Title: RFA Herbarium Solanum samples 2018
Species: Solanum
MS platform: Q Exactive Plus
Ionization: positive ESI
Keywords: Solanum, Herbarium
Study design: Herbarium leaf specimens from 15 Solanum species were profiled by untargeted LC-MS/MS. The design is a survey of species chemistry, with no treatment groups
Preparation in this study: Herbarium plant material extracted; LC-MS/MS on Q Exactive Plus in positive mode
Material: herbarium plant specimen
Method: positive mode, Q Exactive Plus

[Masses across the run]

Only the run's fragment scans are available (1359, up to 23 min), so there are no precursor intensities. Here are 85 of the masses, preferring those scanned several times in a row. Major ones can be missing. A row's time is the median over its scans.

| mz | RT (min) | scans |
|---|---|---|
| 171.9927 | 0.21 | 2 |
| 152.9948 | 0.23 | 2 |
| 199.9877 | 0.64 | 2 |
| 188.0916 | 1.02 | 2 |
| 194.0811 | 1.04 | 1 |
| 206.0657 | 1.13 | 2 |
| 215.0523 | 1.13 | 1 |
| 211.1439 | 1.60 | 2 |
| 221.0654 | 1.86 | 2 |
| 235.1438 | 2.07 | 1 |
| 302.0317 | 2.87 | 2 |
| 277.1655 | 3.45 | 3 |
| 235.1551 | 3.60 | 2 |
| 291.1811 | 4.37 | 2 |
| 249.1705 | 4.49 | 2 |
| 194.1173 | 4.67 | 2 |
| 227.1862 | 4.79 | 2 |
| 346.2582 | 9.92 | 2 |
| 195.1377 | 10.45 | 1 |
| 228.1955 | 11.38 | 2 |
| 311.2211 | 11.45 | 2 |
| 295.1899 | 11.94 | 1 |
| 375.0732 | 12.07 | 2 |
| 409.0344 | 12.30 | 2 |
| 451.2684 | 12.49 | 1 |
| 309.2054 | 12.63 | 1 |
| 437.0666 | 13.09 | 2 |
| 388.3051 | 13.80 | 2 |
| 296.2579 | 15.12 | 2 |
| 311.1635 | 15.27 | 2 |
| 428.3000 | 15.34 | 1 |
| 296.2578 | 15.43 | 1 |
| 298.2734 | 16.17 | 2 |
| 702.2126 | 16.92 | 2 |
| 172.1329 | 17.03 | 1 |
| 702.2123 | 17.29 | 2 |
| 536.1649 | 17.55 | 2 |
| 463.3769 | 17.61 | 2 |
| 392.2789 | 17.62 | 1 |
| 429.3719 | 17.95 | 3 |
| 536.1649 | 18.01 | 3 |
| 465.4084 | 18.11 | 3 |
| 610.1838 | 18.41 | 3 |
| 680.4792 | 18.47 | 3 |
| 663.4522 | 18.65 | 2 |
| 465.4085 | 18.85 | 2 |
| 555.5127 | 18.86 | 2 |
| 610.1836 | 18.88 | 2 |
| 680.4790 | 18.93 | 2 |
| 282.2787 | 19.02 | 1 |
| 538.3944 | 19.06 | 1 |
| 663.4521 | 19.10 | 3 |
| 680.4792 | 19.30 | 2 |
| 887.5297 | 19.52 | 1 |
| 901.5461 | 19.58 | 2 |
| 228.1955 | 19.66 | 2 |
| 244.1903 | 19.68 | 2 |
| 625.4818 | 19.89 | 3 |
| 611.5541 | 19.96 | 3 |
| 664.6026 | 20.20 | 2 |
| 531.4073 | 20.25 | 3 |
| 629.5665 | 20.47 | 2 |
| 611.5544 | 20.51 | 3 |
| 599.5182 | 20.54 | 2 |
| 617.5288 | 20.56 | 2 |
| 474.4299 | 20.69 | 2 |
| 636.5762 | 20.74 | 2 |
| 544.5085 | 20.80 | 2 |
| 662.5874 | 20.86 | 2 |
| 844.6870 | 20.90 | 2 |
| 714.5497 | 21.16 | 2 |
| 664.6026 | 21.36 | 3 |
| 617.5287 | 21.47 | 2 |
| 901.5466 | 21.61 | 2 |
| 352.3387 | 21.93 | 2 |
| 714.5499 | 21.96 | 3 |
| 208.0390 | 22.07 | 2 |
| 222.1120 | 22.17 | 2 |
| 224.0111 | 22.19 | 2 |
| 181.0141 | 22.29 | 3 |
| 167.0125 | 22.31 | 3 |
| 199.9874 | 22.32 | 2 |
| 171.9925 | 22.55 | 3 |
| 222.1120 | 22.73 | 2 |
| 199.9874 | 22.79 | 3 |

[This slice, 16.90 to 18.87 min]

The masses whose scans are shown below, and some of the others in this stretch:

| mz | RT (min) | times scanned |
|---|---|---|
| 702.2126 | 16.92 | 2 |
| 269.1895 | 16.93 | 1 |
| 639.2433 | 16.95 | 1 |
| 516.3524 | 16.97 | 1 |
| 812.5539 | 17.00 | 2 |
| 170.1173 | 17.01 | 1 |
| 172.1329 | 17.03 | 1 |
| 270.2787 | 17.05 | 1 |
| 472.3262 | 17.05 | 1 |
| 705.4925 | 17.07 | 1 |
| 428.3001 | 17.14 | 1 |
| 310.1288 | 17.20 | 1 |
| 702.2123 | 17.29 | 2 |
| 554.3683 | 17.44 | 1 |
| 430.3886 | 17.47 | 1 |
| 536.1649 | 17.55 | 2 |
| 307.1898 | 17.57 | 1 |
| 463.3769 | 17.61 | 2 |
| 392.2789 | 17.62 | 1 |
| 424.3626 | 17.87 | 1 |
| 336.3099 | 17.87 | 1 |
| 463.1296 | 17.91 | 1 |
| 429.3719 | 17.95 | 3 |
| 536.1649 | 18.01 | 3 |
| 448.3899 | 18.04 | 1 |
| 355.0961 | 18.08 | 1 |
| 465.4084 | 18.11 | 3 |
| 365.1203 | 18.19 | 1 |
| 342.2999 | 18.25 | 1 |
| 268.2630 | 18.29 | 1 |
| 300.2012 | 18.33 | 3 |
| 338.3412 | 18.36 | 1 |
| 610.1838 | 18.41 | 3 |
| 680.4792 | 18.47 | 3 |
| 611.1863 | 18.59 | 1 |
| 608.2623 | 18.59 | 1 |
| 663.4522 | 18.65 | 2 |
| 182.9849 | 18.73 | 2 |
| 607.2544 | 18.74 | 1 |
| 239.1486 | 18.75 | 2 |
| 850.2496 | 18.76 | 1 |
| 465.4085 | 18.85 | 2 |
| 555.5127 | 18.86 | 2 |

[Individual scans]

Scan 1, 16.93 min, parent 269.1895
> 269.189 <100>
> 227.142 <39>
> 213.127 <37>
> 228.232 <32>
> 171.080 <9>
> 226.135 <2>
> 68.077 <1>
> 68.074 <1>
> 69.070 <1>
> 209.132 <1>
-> Composition C19H25O+; not identified further. Confidence 1.00.
Peak formulas, by exact mass:
- 269.189: C19H25O+ precursor
- 227.142: C16H19O+ (loss of C3H6)
- 213.127: C15H17O+ (loss of C4H8)
- 171.080: C12H11O+ (loss of C7H14)

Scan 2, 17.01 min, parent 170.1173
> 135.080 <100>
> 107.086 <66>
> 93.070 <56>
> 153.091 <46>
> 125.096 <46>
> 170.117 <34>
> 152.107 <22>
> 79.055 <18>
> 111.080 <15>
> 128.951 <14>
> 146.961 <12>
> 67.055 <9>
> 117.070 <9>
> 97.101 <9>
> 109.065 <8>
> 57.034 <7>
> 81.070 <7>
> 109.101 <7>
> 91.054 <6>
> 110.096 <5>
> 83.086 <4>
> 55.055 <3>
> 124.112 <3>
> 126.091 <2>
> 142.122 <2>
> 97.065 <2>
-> Composition C9H16NO2+; not identified further. Confidence 1.00.
Peak formulas, by exact mass:
- 170.117: C9H16NO2+ precursor
- 153.091: C9H13O2+ (loss of NH3)
- 152.107: C9H14NO+ (loss of H2O)
- 135.080: C9H11O+ (loss of H2O + NH3)
- 125.096: C8H13O+ (loss of CH3NO)
- 117.070: C9H9+ (loss of 2 H2O + NH3)
- 111.080: C7H11O+ (loss of C2H5NO)
- 110.096: C7H12N+ (loss of C2H4O2)
- 109.101: C8H13+ (loss of CH3NO2)
- 109.065: C7H9O+ (loss of C2H7NO)
- 107.086: C8H11+ (loss of CH5NO2)
- 97.101: C7H13+ (loss of C2H3NO2)
- 93.070: C7H9+ (loss of C2H7NO2)
- 91.054: C7H7+
- 81.070: C6H9+ (loss of C3H7NO2)
- 79.055: C6H7+ (loss of C3H9NO2)
- 67.055: C5H7+ (loss of C4H9NO2)
- 57.034: C3H5O+ (loss of C6H11NO)

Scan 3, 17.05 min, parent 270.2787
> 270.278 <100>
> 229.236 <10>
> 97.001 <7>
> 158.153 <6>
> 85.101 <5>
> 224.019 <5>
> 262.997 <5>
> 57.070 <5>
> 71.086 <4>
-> C17H36NO+; most likely C17H35NO as [M+H]+. No structure assigned.

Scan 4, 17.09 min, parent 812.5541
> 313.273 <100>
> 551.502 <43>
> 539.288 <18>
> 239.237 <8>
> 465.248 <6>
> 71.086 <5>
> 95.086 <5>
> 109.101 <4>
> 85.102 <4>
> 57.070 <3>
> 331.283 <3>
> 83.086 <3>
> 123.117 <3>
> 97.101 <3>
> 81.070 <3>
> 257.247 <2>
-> Lipid: SQDG 16:0_16:0 (C41H78O12S, [M+NH4]+).
Peak formulas, by exact mass:
- 551.502: C35H67O4+
- 539.288: C25H47O10S+
- 313.273: C19H37O3+
- 239.237: C16H31O+
- 109.101: C8H13+
- 95.086: C7H11+
- 71.086: C5H11+

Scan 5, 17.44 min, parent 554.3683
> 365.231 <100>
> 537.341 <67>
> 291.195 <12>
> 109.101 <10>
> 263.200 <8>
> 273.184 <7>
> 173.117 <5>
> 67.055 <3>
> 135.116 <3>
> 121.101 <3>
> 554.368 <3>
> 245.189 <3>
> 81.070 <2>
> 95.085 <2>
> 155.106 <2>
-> Tentative composition C30H52NO8+. Confidence 0.60.
Peak formulas, by exact mass:
- 554.368: C30H52NO8+ precursor
- 537.341: C30H49O8+ (loss of NH3)
- 365.231: C21H33O5+ (loss of C9H19NO3)
- 291.195: C18H27O3+
- 273.184: C18H25O2+
- 263.200: C17H27O2+
- 173.117: C9H17O3+
- 109.101: C8H13+

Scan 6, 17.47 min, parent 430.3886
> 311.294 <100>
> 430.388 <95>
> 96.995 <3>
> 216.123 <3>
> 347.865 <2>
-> Composition C25H52NO4+; not identified further. Confidence 0.90.
Peak formulas, by exact mass:
- 430.388: C25H52NO4+ precursor
- 311.294: C20H39O2+ (loss of C5H13NO2)

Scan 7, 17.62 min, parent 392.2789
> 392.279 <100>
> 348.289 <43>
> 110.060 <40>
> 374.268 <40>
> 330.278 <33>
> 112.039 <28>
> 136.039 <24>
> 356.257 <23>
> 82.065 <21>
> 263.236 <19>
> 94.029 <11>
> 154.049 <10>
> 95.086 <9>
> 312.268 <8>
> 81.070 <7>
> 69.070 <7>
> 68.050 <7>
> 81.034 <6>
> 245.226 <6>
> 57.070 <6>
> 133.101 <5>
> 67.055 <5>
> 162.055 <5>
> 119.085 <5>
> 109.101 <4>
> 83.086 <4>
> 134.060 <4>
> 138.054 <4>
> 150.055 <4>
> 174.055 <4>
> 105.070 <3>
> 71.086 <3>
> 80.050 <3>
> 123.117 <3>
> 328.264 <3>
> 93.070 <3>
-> Composition C23H38NO4+; not identified further. Confidence 0.96.
Peak formulas, by exact mass:
- 392.279: C23H38NO4+ precursor
- 374.268: C23H36NO3+ (loss of H2O)
- 356.257: C23H34NO2+ (loss of 2 H2O)
- 348.289: C22H38NO2+ (loss of CO2)
- 330.278: C22H36NO+ (loss of CH2O3)
- 328.264: C22H34NO+ (loss of CH2O2 + H2O)
- 312.268: C22H34N+ (loss of CH4O4)
- 263.236: C18H31O+ (loss of C5H7NO3)
- 245.226: C18H29+ (loss of C5H9NO4)
- 174.055: C10H8NO2+
- 162.055: C9H8NO2+
- 154.049: C7H8NO3+
- 150.055: C8H8NO2+
- 138.054: C7H8NO2+
- 136.039: C7H6NO2+
- 134.060: C8H8NO+
- 133.101: C10H13+
- 123.117: C9H15+
- 119.085: C9H11+
- 112.039: C5H6NO2+
- 110.060: C6H8NO+
- 109.101: C8H13+
- 105.070: C8H9+
- 95.086: C7H11+
- 94.029: C5H4NO+
- 93.070: C7H9+
- 83.086: C6H11+
- 82.065: C5H8N+
- 81.070: C6H9+
- 81.034: C5H5O+
- 80.050: C5H6N+
- 71.086: C5H11+
- 69.070: C5H9+
- 68.050: C4H6N+
- 67.055: C5H7+
- 57.070: C4H9+

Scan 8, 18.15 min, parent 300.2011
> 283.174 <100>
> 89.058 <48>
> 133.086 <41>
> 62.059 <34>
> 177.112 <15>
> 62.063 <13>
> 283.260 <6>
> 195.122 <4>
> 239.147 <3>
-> Composition C12H30NO7+; not identified further. Confidence 0.98. Likely class: Organooxygen compounds.
Peak formulas, by exact mass:
- 283.174: C12H27O7+ (loss of NH3)
- 133.086: C6H13O3+

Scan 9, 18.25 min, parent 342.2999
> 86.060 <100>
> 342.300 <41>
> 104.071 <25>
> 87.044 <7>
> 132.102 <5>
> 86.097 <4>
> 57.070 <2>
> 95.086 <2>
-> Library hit: GABA-C16:0; C20H39NO3; [M+H]+; CCCCCCCCCCCCCCCC(=O)NCCCC(=O)O. Could also be N-Stearoylglycine.
Peak formulas, by exact mass:
- 342.300: C20H40NO3+ precursor
- 104.071: C4H10NO2+
- 95.086: C7H11+
- 87.044: C4H7O2+
- 86.060: C4H8NO+
- 57.070: C4H9+

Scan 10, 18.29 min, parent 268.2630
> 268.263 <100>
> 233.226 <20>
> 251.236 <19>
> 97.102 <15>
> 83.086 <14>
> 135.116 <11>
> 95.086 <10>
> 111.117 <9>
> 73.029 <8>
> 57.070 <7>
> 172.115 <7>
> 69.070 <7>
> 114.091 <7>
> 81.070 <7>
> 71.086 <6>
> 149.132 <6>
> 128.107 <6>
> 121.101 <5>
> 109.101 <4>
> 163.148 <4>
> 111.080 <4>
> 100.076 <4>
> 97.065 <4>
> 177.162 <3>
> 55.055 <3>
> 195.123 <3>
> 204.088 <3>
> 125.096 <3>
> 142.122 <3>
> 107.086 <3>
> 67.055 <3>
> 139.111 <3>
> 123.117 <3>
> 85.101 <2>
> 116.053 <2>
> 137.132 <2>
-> Composition C17H34NO+; not identified further. Confidence 0.98.
Peak formulas, by exact mass:
- 268.263: C17H34NO+ precursor
- 251.236: C17H31O+ (loss of NH3)
- 233.226: C17H29+ (loss of H2O + NH3)
- 142.122: C8H16NO+ (loss of C9H18)
- 139.111: C9H15O+ (loss of C8H19N)
- 137.132: C10H17+ (loss of C7H17NO)
- 135.116: C10H15+
- 128.107: C7H14NO+ (loss of C10H20)
- 125.096: C8H13O+ (loss of C9H21N)
- 123.117: C9H15+ (loss of C8H19NO)
- 121.101: C9H13+
- 114.091: C6H12NO+ (loss of C11H22)
- 111.117: C8H15+ (loss of C9H19NO)
- 111.080: C7H11O+ (loss of C10H23N)
- 109.101: C8H13+ (loss of C9H21NO)
- 107.086: C8H11+
- 100.076: C5H10NO+ (loss of C12H24)
- 97.102: C7H13+ (loss of C10H21NO)
- 97.065: C6H9O+ (loss of C11H25N)
- 95.086: C7H11+ (loss of C10H23NO)
- 85.101: C6H13+ (loss of C11H21NO)
- 83.086: C6H11+ (loss of C11H23NO)
- 81.070: C6H9+ (loss of C11H25NO)
- 71.086: C5H11+ (loss of C12H23NO)
- 69.070: C5H9+ (loss of C12H25NO)
- 67.055: C5H7+
- 57.070: C4H9+
- 55.055: C4H7+

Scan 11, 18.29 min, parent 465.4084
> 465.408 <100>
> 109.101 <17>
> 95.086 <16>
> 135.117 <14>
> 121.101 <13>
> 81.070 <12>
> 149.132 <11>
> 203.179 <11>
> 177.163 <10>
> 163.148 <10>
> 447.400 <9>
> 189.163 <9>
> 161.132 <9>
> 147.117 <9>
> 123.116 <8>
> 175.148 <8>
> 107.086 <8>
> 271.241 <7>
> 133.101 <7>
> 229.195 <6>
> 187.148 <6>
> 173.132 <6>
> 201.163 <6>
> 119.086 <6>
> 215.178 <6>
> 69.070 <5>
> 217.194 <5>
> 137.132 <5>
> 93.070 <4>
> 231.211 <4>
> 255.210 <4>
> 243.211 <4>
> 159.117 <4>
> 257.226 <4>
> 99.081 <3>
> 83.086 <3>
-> Tentative composition C33H53O+. This ion alone may not settle the call. Confidence 0.74.
Peak formulas, by exact mass:
- 465.408: C33H53O+ precursor
- 271.241: C20H31+ (loss of C13H22O)
- 257.226: C19H29+
- 255.210: C19H27+
- 243.211: C18H27+
- 231.211: C17H27+
- 229.195: C17H25+
- 217.194: C16H25+
- 215.178: C16H23+
- 203.179: C15H23+
- 201.163: C15H21+
- 189.163: C14H21+
- 187.148: C14H19+
- 177.163: C13H21+
- 175.148: C13H19+
- 173.132: C13H17+
- 163.148: C12H19+
- 161.132: C12H17+
- 159.117: C12H15+
- 149.132: C11H17+
- 147.117: C11H15+
- 137.132: C10H17+
- 135.117: C10H15+
- 133.101: C10H13+
- 123.116: C9H15+
- 121.101: C9H13+
- 119.086: C9H11+
- 109.101: C8H13+
- 107.086: C8H11+
- 99.081: C6H11O+
- 95.086: C7H11+
- 93.070: C7H9+
- 83.086: C6H11+
- 81.070: C6H9+
- 69.070: C5H9+

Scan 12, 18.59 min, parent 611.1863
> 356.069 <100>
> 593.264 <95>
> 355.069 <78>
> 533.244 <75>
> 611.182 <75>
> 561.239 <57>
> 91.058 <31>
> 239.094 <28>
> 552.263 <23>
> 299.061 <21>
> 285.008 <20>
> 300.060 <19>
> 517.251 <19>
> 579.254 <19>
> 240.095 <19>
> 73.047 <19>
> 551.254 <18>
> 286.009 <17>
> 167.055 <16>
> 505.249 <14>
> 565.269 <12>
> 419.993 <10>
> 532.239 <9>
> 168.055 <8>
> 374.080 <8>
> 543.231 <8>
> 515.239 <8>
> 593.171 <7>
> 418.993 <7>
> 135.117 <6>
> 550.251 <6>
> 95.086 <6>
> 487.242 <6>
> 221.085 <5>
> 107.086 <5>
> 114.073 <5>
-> By mass alone: 135.117 C10H15+, 107.086 C8H11+.

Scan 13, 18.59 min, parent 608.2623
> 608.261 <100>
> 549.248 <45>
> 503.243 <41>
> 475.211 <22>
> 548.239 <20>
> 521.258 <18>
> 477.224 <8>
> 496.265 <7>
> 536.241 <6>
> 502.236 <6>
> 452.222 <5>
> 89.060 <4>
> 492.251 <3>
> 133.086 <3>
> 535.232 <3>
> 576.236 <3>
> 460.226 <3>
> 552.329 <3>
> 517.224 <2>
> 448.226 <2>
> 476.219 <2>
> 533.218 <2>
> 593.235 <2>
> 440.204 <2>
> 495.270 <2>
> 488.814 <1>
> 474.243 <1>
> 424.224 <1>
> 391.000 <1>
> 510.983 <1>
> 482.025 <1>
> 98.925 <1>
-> By mass alone: 133.086 C6H13O3+, 89.060 C4H9O2+.

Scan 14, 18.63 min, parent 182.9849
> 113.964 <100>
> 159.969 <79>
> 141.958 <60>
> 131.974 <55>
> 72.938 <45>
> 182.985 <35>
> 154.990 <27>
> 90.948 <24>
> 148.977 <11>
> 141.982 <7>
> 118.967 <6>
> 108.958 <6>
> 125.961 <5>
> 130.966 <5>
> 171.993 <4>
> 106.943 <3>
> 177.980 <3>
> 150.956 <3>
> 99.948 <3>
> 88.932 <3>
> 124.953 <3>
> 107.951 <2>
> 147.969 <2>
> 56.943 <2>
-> Reads as inorganic or metal-containing ion. Confidence 0.80.

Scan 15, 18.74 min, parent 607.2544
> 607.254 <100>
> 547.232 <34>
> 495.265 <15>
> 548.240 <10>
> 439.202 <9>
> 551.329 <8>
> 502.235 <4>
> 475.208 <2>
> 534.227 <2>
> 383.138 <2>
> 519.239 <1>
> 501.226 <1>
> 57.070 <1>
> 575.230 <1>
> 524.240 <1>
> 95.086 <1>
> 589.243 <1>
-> C35H35N4O6+; most likely C35H34N4O6 as [M+H]+. No structure assigned. Confidence 0.89. Likely class: Tetrapyrroles and derivatives.
Peak formulas, by exact mass:
- 607.254: C35H35N4O6+ precursor
- 548.240: C33H32N4O4+•
- 547.232: C33H31N4O4+ (loss of C2H4O2)
- 534.227: C34H32NO5+ (loss of CH3N3O)
- 495.265: C32H35N2O3+ (loss of C3N2O3)
- 439.202: C28H27N2O3+ (loss of C7H8N2O3)
- 383.138: C24H19N2O3+

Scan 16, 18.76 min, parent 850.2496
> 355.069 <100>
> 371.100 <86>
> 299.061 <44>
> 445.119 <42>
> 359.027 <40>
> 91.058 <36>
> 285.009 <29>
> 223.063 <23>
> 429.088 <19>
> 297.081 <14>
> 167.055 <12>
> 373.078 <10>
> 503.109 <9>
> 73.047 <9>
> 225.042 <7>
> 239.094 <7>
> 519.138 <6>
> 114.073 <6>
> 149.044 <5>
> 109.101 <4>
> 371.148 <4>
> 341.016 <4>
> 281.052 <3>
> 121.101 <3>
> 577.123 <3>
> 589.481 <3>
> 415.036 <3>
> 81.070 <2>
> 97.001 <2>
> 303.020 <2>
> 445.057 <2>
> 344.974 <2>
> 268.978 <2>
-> Reads as siloxane background ion. Confidence 0.95.

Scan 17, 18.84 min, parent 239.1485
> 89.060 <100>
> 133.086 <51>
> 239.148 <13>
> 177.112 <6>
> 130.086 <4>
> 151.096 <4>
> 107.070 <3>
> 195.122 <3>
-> Likely pentaethylene glycol, OCCOCCOCCOCCOCCO (C10H22O6, [M+H]+). Confidence 0.90. Likely class: Organooxygen compounds.
Ranked candidates for C10H22O6 [M+H]+:
- pentaethylene glycol, OCCOCCOCCOCCOCCO, p=0.90
- none of these, p=0.10
Peak formulas, by exact mass:
- 239.148: C10H23O6+ precursor
- 177.112: C8H17O4+ (piece *CCOCCOCCOCCO)
- 133.086: C6H13O3+ (piece *CCOCCOCCO)
- 89.060: C4H9O2+ (piece *CCOCCO)

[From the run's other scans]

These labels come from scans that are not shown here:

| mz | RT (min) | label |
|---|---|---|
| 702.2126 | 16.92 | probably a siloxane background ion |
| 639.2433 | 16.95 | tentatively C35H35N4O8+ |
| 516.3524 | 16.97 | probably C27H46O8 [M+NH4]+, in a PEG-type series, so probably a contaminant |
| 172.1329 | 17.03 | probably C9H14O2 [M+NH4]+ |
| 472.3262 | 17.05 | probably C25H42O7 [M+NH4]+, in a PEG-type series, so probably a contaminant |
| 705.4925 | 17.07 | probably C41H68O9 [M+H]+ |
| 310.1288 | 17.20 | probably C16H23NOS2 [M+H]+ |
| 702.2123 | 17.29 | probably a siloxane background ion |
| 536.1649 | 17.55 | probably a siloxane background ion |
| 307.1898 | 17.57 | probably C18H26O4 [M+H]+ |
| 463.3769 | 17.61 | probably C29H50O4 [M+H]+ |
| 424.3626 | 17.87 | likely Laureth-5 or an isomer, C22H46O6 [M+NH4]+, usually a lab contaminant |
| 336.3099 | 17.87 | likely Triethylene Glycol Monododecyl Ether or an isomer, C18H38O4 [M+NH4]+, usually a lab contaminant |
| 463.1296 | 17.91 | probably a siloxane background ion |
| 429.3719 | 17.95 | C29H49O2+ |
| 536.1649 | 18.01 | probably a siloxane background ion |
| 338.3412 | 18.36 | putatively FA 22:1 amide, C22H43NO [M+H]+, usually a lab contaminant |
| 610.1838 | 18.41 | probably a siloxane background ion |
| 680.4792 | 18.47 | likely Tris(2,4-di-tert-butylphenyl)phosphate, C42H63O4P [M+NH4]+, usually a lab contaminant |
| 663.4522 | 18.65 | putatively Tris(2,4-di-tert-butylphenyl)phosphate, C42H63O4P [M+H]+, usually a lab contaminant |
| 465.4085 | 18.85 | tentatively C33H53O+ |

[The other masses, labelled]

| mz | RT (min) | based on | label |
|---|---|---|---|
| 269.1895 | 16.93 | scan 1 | C19H25O+ |
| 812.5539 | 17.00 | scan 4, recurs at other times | SQDG 16:0_16:0, C41H78O12S [M+NH4]+ (perhaps background, or a peak's tail) |
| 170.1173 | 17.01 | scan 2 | C9H16NO2+ |
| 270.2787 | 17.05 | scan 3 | probably C17H35NO [M+H]+ |
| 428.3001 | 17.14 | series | likely a PEG-type polymer or detergent, one of a series with steps of C2H4O |
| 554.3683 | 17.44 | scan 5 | tentatively C30H52NO8+ |
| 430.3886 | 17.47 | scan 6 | C25H52NO4+ |
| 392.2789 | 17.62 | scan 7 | C23H38NO4+ |
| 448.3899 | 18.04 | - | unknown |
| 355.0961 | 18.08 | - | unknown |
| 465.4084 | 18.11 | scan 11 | tentatively C33H53O+ |
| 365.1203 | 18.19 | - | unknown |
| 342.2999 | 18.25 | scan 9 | putatively GABA-C16:0 or an isomer, C20H39NO3 [M+H]+ |
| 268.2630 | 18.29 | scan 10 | C17H34NO+ |
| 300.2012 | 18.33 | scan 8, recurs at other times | C12H30NO7+ (perhaps background, or a peak's tail) |
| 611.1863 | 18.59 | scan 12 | unknown |
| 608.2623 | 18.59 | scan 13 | unknown |
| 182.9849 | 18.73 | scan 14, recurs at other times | probably an inorganic or metal-containing ion (perhaps background, or a peak's tail) |
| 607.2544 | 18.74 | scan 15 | probably C35H34N4O6 [M+H]+ |
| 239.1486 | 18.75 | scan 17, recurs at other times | likely pentaethylene glycol, C10H22O6 [M+H]+, usually a lab contaminant (perhaps background, or a peak's tail) |
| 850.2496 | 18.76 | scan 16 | probably a siloxane background ion |
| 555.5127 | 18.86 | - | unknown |